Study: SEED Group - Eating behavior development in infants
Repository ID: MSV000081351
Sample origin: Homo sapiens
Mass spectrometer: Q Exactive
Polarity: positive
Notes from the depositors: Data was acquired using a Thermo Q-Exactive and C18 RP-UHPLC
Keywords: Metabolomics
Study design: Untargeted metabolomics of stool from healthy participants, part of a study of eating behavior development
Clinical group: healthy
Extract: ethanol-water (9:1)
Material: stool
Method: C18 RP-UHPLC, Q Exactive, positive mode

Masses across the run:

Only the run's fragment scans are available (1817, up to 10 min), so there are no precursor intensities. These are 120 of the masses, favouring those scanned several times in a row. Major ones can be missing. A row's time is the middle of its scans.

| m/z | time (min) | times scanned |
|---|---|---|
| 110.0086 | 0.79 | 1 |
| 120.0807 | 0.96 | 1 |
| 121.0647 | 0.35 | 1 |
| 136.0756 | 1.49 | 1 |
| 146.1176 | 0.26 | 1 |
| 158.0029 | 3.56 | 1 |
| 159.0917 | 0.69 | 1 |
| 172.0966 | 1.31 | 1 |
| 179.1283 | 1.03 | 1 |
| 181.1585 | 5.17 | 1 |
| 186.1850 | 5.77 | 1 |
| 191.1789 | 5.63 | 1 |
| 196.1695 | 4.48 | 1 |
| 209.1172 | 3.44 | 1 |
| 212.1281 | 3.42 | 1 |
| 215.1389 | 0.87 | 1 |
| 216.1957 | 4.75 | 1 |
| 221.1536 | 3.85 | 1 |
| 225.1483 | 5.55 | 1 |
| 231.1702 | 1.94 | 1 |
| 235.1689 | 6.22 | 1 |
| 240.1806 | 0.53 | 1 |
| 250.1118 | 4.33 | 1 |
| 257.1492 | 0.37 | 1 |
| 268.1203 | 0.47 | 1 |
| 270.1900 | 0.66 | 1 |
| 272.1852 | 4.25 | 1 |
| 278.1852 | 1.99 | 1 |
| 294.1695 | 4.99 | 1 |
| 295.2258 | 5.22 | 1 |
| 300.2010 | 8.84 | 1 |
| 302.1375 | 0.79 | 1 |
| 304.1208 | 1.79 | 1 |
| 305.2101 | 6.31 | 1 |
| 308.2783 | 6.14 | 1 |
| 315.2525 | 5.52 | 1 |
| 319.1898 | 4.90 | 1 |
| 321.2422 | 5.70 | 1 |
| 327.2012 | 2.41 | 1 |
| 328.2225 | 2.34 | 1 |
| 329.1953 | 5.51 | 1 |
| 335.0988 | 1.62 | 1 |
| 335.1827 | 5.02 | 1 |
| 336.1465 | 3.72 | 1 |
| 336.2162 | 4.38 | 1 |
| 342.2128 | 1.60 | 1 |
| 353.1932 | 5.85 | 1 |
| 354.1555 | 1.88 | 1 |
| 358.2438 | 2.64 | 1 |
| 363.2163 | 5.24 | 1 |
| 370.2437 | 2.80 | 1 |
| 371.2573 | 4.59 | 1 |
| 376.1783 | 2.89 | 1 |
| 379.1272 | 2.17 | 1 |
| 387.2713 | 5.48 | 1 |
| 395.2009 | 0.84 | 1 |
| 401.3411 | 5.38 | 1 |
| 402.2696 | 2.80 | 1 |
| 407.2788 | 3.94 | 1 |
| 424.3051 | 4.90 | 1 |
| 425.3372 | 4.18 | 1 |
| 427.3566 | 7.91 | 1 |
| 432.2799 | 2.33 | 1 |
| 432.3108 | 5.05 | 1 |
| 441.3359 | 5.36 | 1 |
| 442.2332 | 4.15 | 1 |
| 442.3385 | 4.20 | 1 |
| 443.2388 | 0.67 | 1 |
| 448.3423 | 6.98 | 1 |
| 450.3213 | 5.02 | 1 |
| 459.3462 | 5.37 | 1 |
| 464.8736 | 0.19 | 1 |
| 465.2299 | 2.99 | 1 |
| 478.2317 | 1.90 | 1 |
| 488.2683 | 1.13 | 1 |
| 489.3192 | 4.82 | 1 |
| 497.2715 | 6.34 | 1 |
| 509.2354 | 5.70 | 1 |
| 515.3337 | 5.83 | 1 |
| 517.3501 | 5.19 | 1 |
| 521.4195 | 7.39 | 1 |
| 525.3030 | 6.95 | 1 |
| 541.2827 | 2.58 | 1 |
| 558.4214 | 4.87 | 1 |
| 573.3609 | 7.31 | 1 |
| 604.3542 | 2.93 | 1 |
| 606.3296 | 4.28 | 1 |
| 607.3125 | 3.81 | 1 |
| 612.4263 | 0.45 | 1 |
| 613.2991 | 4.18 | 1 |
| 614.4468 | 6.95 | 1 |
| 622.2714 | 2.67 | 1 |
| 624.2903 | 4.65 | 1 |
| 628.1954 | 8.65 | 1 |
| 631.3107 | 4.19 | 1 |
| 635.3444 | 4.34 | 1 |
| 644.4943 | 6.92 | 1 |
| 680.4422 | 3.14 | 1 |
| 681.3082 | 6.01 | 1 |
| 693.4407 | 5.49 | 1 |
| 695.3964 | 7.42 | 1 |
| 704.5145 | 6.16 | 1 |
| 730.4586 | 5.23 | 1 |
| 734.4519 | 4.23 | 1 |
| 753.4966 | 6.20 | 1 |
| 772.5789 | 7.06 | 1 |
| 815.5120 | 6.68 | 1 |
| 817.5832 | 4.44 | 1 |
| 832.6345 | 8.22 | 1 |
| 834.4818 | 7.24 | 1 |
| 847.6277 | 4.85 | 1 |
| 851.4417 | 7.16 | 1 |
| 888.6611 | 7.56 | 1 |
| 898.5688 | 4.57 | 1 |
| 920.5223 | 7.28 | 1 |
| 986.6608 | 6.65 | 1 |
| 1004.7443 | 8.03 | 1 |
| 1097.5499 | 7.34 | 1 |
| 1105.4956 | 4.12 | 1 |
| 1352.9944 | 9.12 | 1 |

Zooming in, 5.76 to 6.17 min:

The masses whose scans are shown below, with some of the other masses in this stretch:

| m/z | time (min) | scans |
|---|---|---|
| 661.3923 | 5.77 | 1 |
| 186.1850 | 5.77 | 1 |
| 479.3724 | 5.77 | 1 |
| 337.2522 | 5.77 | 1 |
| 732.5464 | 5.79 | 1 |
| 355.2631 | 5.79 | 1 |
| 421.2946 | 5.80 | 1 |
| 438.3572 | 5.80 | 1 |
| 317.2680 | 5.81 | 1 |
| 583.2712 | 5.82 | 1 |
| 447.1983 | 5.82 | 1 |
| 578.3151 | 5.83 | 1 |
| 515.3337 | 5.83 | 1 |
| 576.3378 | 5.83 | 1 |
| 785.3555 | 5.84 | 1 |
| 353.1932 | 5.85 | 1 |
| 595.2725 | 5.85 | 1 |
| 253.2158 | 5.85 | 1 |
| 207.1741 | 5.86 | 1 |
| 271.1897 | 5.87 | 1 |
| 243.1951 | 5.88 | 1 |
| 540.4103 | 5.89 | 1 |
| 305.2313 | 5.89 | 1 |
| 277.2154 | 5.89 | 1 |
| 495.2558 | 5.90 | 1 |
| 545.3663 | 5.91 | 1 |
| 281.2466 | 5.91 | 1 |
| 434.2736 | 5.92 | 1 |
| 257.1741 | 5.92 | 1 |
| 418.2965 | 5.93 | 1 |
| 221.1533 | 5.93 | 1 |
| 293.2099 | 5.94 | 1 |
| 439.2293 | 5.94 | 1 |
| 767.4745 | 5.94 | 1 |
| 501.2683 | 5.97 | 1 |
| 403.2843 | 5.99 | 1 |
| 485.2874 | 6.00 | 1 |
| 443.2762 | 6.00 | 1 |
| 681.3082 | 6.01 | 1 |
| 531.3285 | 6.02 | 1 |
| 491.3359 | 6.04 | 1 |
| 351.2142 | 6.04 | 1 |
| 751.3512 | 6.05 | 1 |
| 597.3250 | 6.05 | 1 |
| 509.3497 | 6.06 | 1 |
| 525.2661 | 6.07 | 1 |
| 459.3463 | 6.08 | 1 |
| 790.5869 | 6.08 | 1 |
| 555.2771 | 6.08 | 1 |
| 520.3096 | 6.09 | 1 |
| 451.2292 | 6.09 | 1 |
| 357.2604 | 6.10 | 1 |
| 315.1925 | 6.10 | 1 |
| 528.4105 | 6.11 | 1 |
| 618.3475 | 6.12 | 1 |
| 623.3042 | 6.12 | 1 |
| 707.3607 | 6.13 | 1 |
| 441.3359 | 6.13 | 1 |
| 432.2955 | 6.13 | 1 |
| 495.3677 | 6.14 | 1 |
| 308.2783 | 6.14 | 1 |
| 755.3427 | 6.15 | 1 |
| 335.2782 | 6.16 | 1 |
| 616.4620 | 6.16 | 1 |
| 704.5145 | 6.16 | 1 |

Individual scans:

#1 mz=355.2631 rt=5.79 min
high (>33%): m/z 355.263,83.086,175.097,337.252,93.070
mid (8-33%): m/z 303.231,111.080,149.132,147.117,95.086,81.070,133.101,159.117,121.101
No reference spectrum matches. No formula scored well. Precursor loses H2O to 337.252. Low-mass fragments fit 159.117 C12H15+, 149.132 C11H17+, 147.117 C11H15+, 133.101 C10H13+, 111.080 C7H11O+, 95.086 C7H11+, 93.070 C7H9+, 83.086 C6H11+, 81.070 C6H9+.

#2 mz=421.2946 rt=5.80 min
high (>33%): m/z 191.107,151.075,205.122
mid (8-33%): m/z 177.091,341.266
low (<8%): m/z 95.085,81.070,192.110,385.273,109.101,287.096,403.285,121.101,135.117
The ion is C25H41O5+.
Assigned peaks: 385.273 C25H37O3+ (loss of 2 H2O); 205.122 C13H17O2+; 191.107 C12H15O2+; 177.091 C11H13O2+; 151.075 C9H11O2+; 95.085 C7H11+; 81.070 C6H9+

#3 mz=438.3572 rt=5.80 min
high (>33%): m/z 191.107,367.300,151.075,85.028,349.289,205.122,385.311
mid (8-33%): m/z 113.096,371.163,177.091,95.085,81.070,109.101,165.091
Ion formula probably C26H48NO4+.
Assigned peaks: 385.311 C26H41O2+ (loss of 2 H2O + NH3); 367.300 C26H39O+; 349.289 C26H37+; 205.122 C13H17O2+; 191.107 C12H15O2+; 177.091 C11H13O2+; 165.091 C10H13O2+; 151.075 C9H11O2+; 113.096 C7H13O+; 109.101 C8H13+; 95.085 C7H11+; 85.028 C4H5O2+; 81.070 C6H9+

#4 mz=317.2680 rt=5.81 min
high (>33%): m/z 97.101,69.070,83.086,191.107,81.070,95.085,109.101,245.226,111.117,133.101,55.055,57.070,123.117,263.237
[M+H]+ of C18H36O4; probably 9,10-Dihydroxystearic acid, CCCCCCCCC(O)C(O)CCCCCCCC(=O)O or a near isomer. Class: Fatty Acyls.
Assigned peaks: 263.237 C18H31O+ (loss of 3 H2O); 245.226 C18H29+; 133.101 C10H13+; 123.117 C9H15+; 111.117 C8H15+; 109.101 C8H13+; 97.101 C7H13+; 95.085 C7H11+; 83.086 C6H11+; 81.070 C6H9+; 69.070 C5H9+; 57.070 C4H9+; 55.055 C4H7+

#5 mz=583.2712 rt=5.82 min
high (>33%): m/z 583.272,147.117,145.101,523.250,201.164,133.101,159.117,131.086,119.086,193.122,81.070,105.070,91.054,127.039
Ion C27H44NaO12+, likely [M+Na]+ of C27H44O12; structure open.
Assigned peaks: 583.272 precursor; 523.250 C25H40NaO10+ (loss of C2H4O2); 201.164 C15H21+; 193.122 C12H17O2+; 159.117 C12H15+; 147.117 C11H15+; 145.101 C11H13+; 133.101 C10H13+; 131.086 C10H11+; 127.039 C6H7O3+; 119.086 C9H11+; 105.070 C8H9+; 91.054 C7H7+; 81.070 C6H9+

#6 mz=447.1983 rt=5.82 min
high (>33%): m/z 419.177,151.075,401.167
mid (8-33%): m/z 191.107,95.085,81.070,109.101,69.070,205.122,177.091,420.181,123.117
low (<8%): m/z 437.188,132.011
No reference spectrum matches. Formula candidates: C19H31N2O10+, score 0.09. Low-mass fragments fit 123.117 C9H15+, 109.101 C8H13+, 95.085 C7H11+, 81.070 C6H9+, 69.070 C5H9+.

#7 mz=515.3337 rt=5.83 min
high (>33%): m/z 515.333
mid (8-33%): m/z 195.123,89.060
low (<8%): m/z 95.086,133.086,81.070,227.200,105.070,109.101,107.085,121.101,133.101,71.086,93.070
Ion formula probably C29H48NaO6+. This ion alone may not settle the call.
Assigned peaks: 515.333 precursor; 227.200 C14H27O2+; 195.123 C8H19O5+; 133.101 C10H13+; 109.101 C8H13+; 107.085 C8H11+; 105.070 C8H9+; 95.086 C7H11+; 93.070 C7H9+; 81.070 C6H9+; 71.086 C5H11+

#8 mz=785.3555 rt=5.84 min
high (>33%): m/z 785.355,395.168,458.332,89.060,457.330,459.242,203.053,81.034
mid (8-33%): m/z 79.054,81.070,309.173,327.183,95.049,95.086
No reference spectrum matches. No formula scored well. Low-mass fragments fit 95.086 C7H11+, 95.049 C6H7O+, 89.060 C4H9O2+, 81.070 C6H9+, 81.034 C5H5O+, 79.054 C6H7+. Commonly read as 89.060 (polyethylene glycol unit), though other structures fit.

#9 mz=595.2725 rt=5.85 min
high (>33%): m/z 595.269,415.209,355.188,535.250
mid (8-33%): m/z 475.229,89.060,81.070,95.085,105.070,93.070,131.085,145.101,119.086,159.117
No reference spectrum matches. Formula candidates: C28H44NaO12+, score 0.26. Precursor loses C2H4O2 to 535.250, C6H12O6 to 415.209. Low-mass fragments fit 159.117 C12H15+, 145.101 C11H13+, 131.085 C10H11+, 119.086 C9H11+, 105.070 C8H9+, 95.085 C7H11+, 93.070 C7H9+, 89.060 C4H9O2+, 81.070 C6H9+. Commonly read as 89.060 (polyethylene glycol unit), though other structures fit.

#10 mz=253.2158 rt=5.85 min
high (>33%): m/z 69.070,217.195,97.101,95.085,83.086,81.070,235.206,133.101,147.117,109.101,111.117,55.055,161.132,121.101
The ion is C16H29O2+. Class: Fatty Acyls.
Assigned peaks: 235.206 C16H27O+ (loss of H2O); 217.195 C16H25+ (loss of 2 H2O); 133.101 C10H13+; 111.117 C8H15+ (loss of C8H14O2); 109.101 C8H13+ (loss of C8H16O2); 97.101 C7H13+ (loss of C9H16O2); 95.085 C7H11+ (loss of C9H18O2); 83.086 C6H11+ (loss of C10H18O2); 81.070 C6H9+ (loss of C10H20O2); 69.070 C5H9+ (loss of C11H20O2); 55.055 C4H7+ (loss of C12H22O2)

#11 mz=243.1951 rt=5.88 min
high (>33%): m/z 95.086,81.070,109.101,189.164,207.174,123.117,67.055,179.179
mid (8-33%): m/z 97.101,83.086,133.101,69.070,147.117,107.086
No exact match. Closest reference: Nephrosteranic acid, CCCCCCCCCCCC1OC(=O)C(C)C1C(=O)O ([M+H]+ 299.2217), shifted by -56.0262 (-C3H4O). That gives C14H26O3 ([M+H]+). The formula is firmer than the structure.
Assigned peaks: 207.174 C14H23O+ (loss of 2 H2O); 189.164 C14H21+ (loss of 3 H2O); 179.179 C13H23+ (loss of CH2O2 + H2O); 147.117 C11H15+; 133.101 C10H13+; 123.117 C9H15+ (loss of C5H12O3); 109.101 C8H13+ (loss of C6H14O3); 107.086 C8H11+; 97.101 C7H13+ (loss of C7H14O3); 95.086 C7H11+ (loss of C7H16O3); 83.086 C6H11+ (loss of C8H16O3); 81.070 C6H9+ (loss of C8H18O3); 69.070 C5H9+ (loss of C9H18O3); 67.055 C5H7+ (loss of C9H20O3)

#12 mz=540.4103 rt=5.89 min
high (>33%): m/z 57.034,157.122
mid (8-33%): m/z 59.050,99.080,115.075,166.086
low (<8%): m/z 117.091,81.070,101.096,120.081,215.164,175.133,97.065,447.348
Ion C27H58NO9+, likely [M+NH4]+ of C27H54O9; structure open.
Assigned peaks: 166.086 C9H12NO2+; 157.122 C9H17O2+; 117.091 C6H13O2+; 115.075 C6H11O2+; 101.096 C6H13O+; 99.080 C6H11O+; 81.070 C6H9+; 59.050 C3H7O+; 57.034 C3H5O+
Structure candidates for C27H54O9 [M+NH4]+, most likely first: C=CCOCC(C)OCC(C)OCC(C)OCC(C)OCC(C)OCC(C)OCC(C)OCC(C)O (in silico) (0.09); C=CCOC(C)COC(C)COC(C)COC(C)COC(C)COC(C)COC(C)COC(C)CO (in silico) (0.06); not listed (0.85)

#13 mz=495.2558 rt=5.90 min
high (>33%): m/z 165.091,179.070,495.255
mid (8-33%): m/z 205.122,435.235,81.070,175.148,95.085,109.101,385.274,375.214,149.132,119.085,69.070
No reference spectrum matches. Formula candidates: C30H39O4S+, score 0.20. Precursor loses C2H4O2 to 435.235. Low-mass fragments fit 149.132 C11H17+, 119.085 C9H11+, 109.101 C8H13+, 95.085 C7H11+, 81.070 C6H9+, 69.070 C5H9+.

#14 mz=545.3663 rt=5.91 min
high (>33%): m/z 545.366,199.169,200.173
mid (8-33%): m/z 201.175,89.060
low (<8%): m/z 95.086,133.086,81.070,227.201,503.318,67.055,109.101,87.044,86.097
Comes out with scan 12, and together they fit one molecule, C27H54O9, as [M+NH4]+ there and [M+Na]+ here. That would make the ion C27H54NaO9+.
Assigned peaks: 545.366 precursor; 503.318 C24H48NaO9+ (loss of C3H6); 227.201 C14H27O2+; 199.169 C12H23O2+; 133.086 C6H13O3+; 109.101 C8H13+; 95.086 C7H11+; 89.060 C4H9O2+; 87.044 C4H7O2+; 81.070 C6H9+; 67.055 C5H7+
Structure candidates for C27H54O9 [M+Na]+, most likely first: CCCCCCCCCC(=O)OCCOCCOCCOCCOCCOCCOCCOC(C)C (0.29); CCCCCCCCCCCC(=O)OCCOCCOCCOCCOCCOCCOCCOC (0.09); heptacos-1-ene-4,6,8,10,12,14,16,18,24-nonol, C=CCC(O)CC(O)CC(O)CC(O)CC(O)CC(O)CC(O)CC(O)CCCCCC(O)CCC (0.04); not listed (0.58)

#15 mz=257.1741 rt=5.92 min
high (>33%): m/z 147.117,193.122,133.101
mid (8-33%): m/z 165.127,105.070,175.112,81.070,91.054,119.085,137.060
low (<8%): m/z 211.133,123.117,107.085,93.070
Ion C14H25O4+, likely [M+H]+ of C14H24O4; structure open. Class: Fatty Acyls.
Assigned peaks: 211.133 C12H19O3+ (loss of C2H6O); 193.122 C12H17O2+; 175.112 C12H15O+; 165.127 C11H17O+ (loss of C3H8O3); 147.117 C11H15+; 137.060 C8H9O2+; 133.101 C10H13+; 123.117 C9H15+ (loss of C5H10O4); 119.085 C9H11+; 107.085 C8H11+ (loss of C6H14O4); 105.070 C8H9+; 93.070 C7H9+ (loss of C7H16O4); 91.054 C7H7+; 81.070 C6H9+ (loss of C8H16O4)
Structure candidates for C14H24O4 [M+H]+, most likely first: dimethyl (E)-dodec-2-enedioate, COC(=O)C=CCCCCCCCCC(=O)OC (0.17); dimethyl (E)-5,6-dimethyldec-5-enedioate, COC(=O)CCCC(C)=C(C)CCCC(=O)OC (0.05); dimethyl 6-methylideneundecanedioate, C=C(CCCCC(=O)OC)CCCCC(=O)OC (0.03); not listed (0.75)

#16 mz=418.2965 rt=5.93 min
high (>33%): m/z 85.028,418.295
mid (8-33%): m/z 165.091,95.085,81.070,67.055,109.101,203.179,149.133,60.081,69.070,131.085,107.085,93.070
The ion is C25H40NO4+. Class: Fatty Acyls.
Assigned peaks: 418.295 precursor; 203.179 C15H23+; 165.091 C10H13O2+; 149.133 C11H17+; 131.085 C10H11+; 109.101 C8H13+; 107.085 C8H11+; 95.085 C7H11+; 93.070 C7H9+; 85.028 C4H5O2+; 81.070 C6H9+; 69.070 C5H9+; 67.055 C5H7+; 60.081 C3H10N+

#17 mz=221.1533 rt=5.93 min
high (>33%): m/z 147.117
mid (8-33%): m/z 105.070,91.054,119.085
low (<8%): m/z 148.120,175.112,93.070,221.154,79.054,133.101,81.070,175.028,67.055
Appears at about the same time as scan 15, and the two masses fit one molecule, C14H24O4, as [M+H]+ there and [M+H-2H2O]+ here. So this ion is probably C14H21O2+.
Assigned peaks: 221.154 precursor; 175.112 C12H15O+ (loss of C2H6O); 147.117 C11H15+ (loss of C3H6O2); 119.085 C9H11+ (loss of C5H10O2); 105.070 C8H9+ (loss of C6H12O2); 93.070 C7H9+ (loss of C7H12O2); 91.054 C7H7+ (loss of C7H14O2)

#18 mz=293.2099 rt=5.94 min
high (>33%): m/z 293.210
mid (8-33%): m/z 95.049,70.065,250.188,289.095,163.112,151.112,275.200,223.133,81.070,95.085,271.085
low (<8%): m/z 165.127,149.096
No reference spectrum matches. No formula scored well. Precursor loses H2O to 275.200. Low-mass fragments fit 165.127 C11H17O+, 151.112 C10H15O+, 149.096 C10H13O+, 95.085 C7H11+, 95.049 C6H7O+, 81.070 C6H9+, 70.065 C4H8N+. Commonly read as 70.065 (proline immonium), though other structures fit.

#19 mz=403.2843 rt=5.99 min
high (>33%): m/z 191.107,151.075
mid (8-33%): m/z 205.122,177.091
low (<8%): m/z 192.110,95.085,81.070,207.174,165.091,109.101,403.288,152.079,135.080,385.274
The ion is C25H39O4+. Class: Prenol lipids.
Assigned peaks: 403.288 precursor; 205.122 C13H17O2+ (loss of C12H22O2); 191.107 C12H15O2+; 177.091 C11H13O2+; 151.075 C9H11O2+; 95.085 C7H11+

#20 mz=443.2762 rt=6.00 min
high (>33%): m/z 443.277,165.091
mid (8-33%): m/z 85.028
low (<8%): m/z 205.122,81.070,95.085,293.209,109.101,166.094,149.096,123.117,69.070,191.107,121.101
Ion C25H40NaO5+, likely [M+Na]+ of C25H40O5; structure open. This ion alone may not settle the call.
Assigned peaks: 443.277 precursor; 293.209 C16H30NaO3+ (loss of C9H10O2); 205.122 C13H17O2+; 165.091 C10H13O2+; 109.101 C8H13+; 95.085 C7H11+; 85.028 C4H5O2+; 81.070 C6H9+

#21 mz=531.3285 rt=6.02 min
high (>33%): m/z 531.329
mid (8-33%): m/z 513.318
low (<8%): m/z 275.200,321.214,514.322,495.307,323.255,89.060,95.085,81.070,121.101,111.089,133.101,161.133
Ion C29H48NaO7+, likely [M+Na]+ of C29H48O7; structure open.
Assigned peaks: 531.329 precursor; 513.318 C29H46NaO6+ (loss of H2O); 323.255 C18H36NaO3+; 275.200 C18H27O2+; 161.133 C12H17+; 133.101 C10H13+; 95.085 C7H11+; 81.070 C6H9+

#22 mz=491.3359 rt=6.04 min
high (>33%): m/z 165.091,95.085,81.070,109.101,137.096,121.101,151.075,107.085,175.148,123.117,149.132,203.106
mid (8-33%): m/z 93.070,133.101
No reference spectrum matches. Formula candidates: C29H47O6+, score 0.90. Under C29H47O6+: assigned product ions: 203.106 C13H15O2+, 175.148 C13H19+, 165.091 C10H13O2+, 151.075 C9H11O2+, 149.132 C11H17+, 137.096 C9H13O+, 133.101 C10H13+, 123.117 C9H15+, 109.101 C8H13+, 107.085 C8H11+, 95.085 C7H11+, 93.070 C7H9+, 81.070 C6H9+.

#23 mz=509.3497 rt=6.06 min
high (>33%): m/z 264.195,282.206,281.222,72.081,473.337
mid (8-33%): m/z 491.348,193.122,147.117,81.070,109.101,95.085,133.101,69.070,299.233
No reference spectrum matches. No formula scored well. Low-mass fragments fit 147.117 C11H15+, 133.101 C10H13+, 109.101 C8H13+, 95.085 C7H11+, 81.070 C6H9+, 72.081 C4H10N+, 69.070 C5H9+.

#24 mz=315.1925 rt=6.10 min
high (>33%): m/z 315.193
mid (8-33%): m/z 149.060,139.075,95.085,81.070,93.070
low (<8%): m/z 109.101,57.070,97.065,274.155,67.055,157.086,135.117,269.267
The ion is C18H28NaO3+. This ion alone may not settle the call.
Assigned peaks: 315.193 precursor; 274.155 C15H23NaO3+•; 157.086 C8H13O3+ (loss of C10H15Na); 149.060 C9H9O2+ (loss of C9H19NaO); 139.075 C8H11O2+ (loss of C10H17NaO); 135.117 C10H15+ (loss of C8H13NaO3); 109.101 C8H13+; 97.065 C6H9O+; 95.085 C7H11+; 93.070 C7H9+; 81.070 C6H9+; 67.055 C5H7+; 57.070 C4H9+

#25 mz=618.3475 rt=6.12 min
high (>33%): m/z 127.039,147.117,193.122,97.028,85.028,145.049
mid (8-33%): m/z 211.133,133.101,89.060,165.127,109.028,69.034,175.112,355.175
Ion C30H52NO12+, likely [M+NH4]+ of C30H48O12; structure open.
Assigned peaks: 355.175 C18H27O7+; 211.133 C12H19O3+; 193.122 C12H17O2+; 175.112 C12H15O+; 165.127 C11H17O+; 147.117 C11H15+; 145.049 C6H9O4+; 133.101 C10H13+; 127.039 C6H7O3+; 109.028 C6H5O2+; 97.028 C5H5O2+; 89.060 C4H9O2+; 85.028 C4H5O2+; 69.034 C4H5O+

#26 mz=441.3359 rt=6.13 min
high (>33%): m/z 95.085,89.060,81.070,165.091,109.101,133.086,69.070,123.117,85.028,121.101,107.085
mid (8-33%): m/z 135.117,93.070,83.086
The ion is C29H45O3+.
Assigned peaks: 165.091 C10H13O2+; 135.117 C10H15+; 123.117 C9H15+; 109.101 C8H13+; 107.085 C8H11+; 95.085 C7H11+; 93.070 C7H9+; 85.028 C4H5O2+; 83.086 C6H11+; 81.070 C6H9+; 69.070 C5H9+

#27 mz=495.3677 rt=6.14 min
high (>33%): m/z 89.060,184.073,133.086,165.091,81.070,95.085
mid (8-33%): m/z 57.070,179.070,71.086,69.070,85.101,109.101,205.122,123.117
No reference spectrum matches. No formula scored well. Low-mass fragments fit 133.086 C6H13O3+, 123.117 C9H15+, 109.101 C8H13+, 95.085 C7H11+, 89.060 C4H9O2+, 85.101 C6H13+, 81.070 C6H9+, 71.086 C5H11+, 69.070 C5H9+, 57.070 C4H9+. Commonly read as 133.086 (polyethylene glycol unit), 89.060 (polyethylene glycol unit), though other structures fit.

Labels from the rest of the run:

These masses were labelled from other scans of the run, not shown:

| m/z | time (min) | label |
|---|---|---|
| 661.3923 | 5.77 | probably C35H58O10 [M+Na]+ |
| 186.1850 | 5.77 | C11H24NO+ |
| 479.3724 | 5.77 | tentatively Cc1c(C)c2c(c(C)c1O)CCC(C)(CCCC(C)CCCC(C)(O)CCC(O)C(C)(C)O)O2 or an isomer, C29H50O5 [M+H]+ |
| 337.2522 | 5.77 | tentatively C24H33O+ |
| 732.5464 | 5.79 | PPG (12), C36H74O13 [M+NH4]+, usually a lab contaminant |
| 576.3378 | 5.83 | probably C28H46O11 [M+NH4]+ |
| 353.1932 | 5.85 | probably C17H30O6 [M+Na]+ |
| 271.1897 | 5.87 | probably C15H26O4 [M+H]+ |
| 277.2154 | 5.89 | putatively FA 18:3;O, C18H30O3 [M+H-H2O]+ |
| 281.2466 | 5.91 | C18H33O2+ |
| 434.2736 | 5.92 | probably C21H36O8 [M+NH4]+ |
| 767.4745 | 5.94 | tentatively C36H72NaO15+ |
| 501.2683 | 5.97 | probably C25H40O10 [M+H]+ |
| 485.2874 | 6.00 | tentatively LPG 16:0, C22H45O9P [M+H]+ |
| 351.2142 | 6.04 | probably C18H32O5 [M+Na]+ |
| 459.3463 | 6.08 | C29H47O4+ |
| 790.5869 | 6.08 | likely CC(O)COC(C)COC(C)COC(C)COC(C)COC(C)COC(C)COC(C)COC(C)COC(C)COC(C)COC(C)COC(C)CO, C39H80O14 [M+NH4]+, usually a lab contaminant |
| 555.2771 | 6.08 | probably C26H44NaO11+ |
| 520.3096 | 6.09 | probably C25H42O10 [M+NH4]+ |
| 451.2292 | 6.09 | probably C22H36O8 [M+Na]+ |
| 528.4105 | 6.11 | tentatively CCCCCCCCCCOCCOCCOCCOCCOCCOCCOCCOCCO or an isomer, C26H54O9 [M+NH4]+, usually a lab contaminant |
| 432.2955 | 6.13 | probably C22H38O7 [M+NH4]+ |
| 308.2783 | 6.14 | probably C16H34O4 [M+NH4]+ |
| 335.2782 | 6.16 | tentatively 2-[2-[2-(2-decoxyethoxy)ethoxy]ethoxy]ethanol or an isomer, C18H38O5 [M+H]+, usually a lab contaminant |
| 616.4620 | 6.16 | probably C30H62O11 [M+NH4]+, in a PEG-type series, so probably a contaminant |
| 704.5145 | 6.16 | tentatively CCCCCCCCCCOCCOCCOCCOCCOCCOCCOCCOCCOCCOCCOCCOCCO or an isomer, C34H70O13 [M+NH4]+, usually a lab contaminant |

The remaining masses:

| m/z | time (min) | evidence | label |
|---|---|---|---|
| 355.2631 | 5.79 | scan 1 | unassigned |
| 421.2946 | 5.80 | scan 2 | C25H41O5+ |
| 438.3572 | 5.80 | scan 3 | tentatively C26H48NO4+ |
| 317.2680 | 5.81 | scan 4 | likely 9,10-Dihydroxystearic acid or an isomer, C18H36O4 [M+H]+ |
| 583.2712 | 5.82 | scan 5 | probably C27H44O12 [M+Na]+ |
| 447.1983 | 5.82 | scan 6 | unassigned |
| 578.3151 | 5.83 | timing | probably [M+NH4]+ of the molecule that gives 583.2712 (C27H44O12) |
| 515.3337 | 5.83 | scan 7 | tentatively C29H48NaO6+ |
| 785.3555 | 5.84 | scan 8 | unassigned |
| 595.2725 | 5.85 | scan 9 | unassigned |
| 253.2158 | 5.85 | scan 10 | C16H29O2+ |
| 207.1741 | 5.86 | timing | probably [M+H-2H2O]+ of the molecule that gives 243.1951 (C14H26O3) |
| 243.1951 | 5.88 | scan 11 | probably C14H26O3 [M+H]+ |
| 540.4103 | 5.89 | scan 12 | probably C27H54O9 [M+NH4]+ |
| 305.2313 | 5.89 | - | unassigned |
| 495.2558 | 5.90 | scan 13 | unassigned |
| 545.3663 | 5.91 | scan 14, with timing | probably [M+Na]+ of the molecule that gives 540.4103 (C27H54O9) |
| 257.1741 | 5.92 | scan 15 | probably C14H24O4 [M+H]+ |
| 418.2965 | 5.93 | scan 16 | C25H40NO4+ |
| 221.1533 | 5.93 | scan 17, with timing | probably [M+H-2H2O]+ of the molecule that gives 257.1741 (C14H24O4) |
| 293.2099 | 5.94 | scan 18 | unassigned |
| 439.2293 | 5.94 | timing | probably [M+Na]+ of the molecule that gives 434.2736 (C21H36O8) |
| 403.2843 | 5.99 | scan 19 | C25H39O4+ |
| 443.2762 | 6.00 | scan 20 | probably C25H40O5 [M+Na]+ |
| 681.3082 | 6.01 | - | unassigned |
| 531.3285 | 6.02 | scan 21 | probably C29H48O7 [M+Na]+ |
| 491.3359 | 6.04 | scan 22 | unassigned |
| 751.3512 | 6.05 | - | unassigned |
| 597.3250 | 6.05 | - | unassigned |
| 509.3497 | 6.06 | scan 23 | unassigned |
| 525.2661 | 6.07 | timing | probably [M+Na]+ of the molecule that gives 520.3096 (C25H42O10) |
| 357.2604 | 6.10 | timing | probably [M+Na]+ of the molecule that gives 335.2782 (C18H38O5), usually a lab contaminant |
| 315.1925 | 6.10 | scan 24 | probably C18H28NaO3+ |
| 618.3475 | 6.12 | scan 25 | probably C30H48O12 [M+NH4]+ |
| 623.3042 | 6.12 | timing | probably [M+Na]+ of the molecule that gives 618.3475 (C30H48O12) |
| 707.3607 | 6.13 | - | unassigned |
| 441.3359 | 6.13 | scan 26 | C29H45O3+ |
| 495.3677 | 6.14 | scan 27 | unassigned |
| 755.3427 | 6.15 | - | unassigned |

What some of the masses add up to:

- At 5.82 min, 2 masses probably come from one molecule, C27H44O12: 583.2712 [M+Na]+ and 578.3151 [M+NH4]+.
- At 5.88 min, 2 masses probably come from one molecule, C14H26O3: 243.1951 [M+H]+ and 207.1741 [M+H-2H2O]+.
- At 5.89 min, 2 masses probably come from one molecule, C27H54O9: 540.4103 [M+NH4]+ and 545.3663 [M+Na]+.
- At 5.92 min, 2 masses probably come from one molecule, C21H36O8: 434.2736 [M+NH4]+ and 439.2293 [M+Na]+.
- At 5.92 min, 2 masses probably come from one molecule, C14H24O4: 257.1741 [M+H]+ and 221.1533 [M+H-2H2O]+.
- At 6.09 min, 2 masses probably come from one molecule, C25H42O10: 520.3096 [M+NH4]+ and 525.2661 [M+Na]+.
- At 6.12 min, 2 masses probably come from one molecule, C30H48O12: 618.3475 [M+NH4]+ and 623.3042 [M+Na]+.
- At 6.16 min, 2 masses probably come from one molecule, tentatively 2-[2-[2-(2-decoxyethoxy)ethoxy]ethoxy]ethanol or an isomer (C18H38O5), usually a lab contaminant: 335.2782 [M+H]+ and 357.2604 [M+Na]+.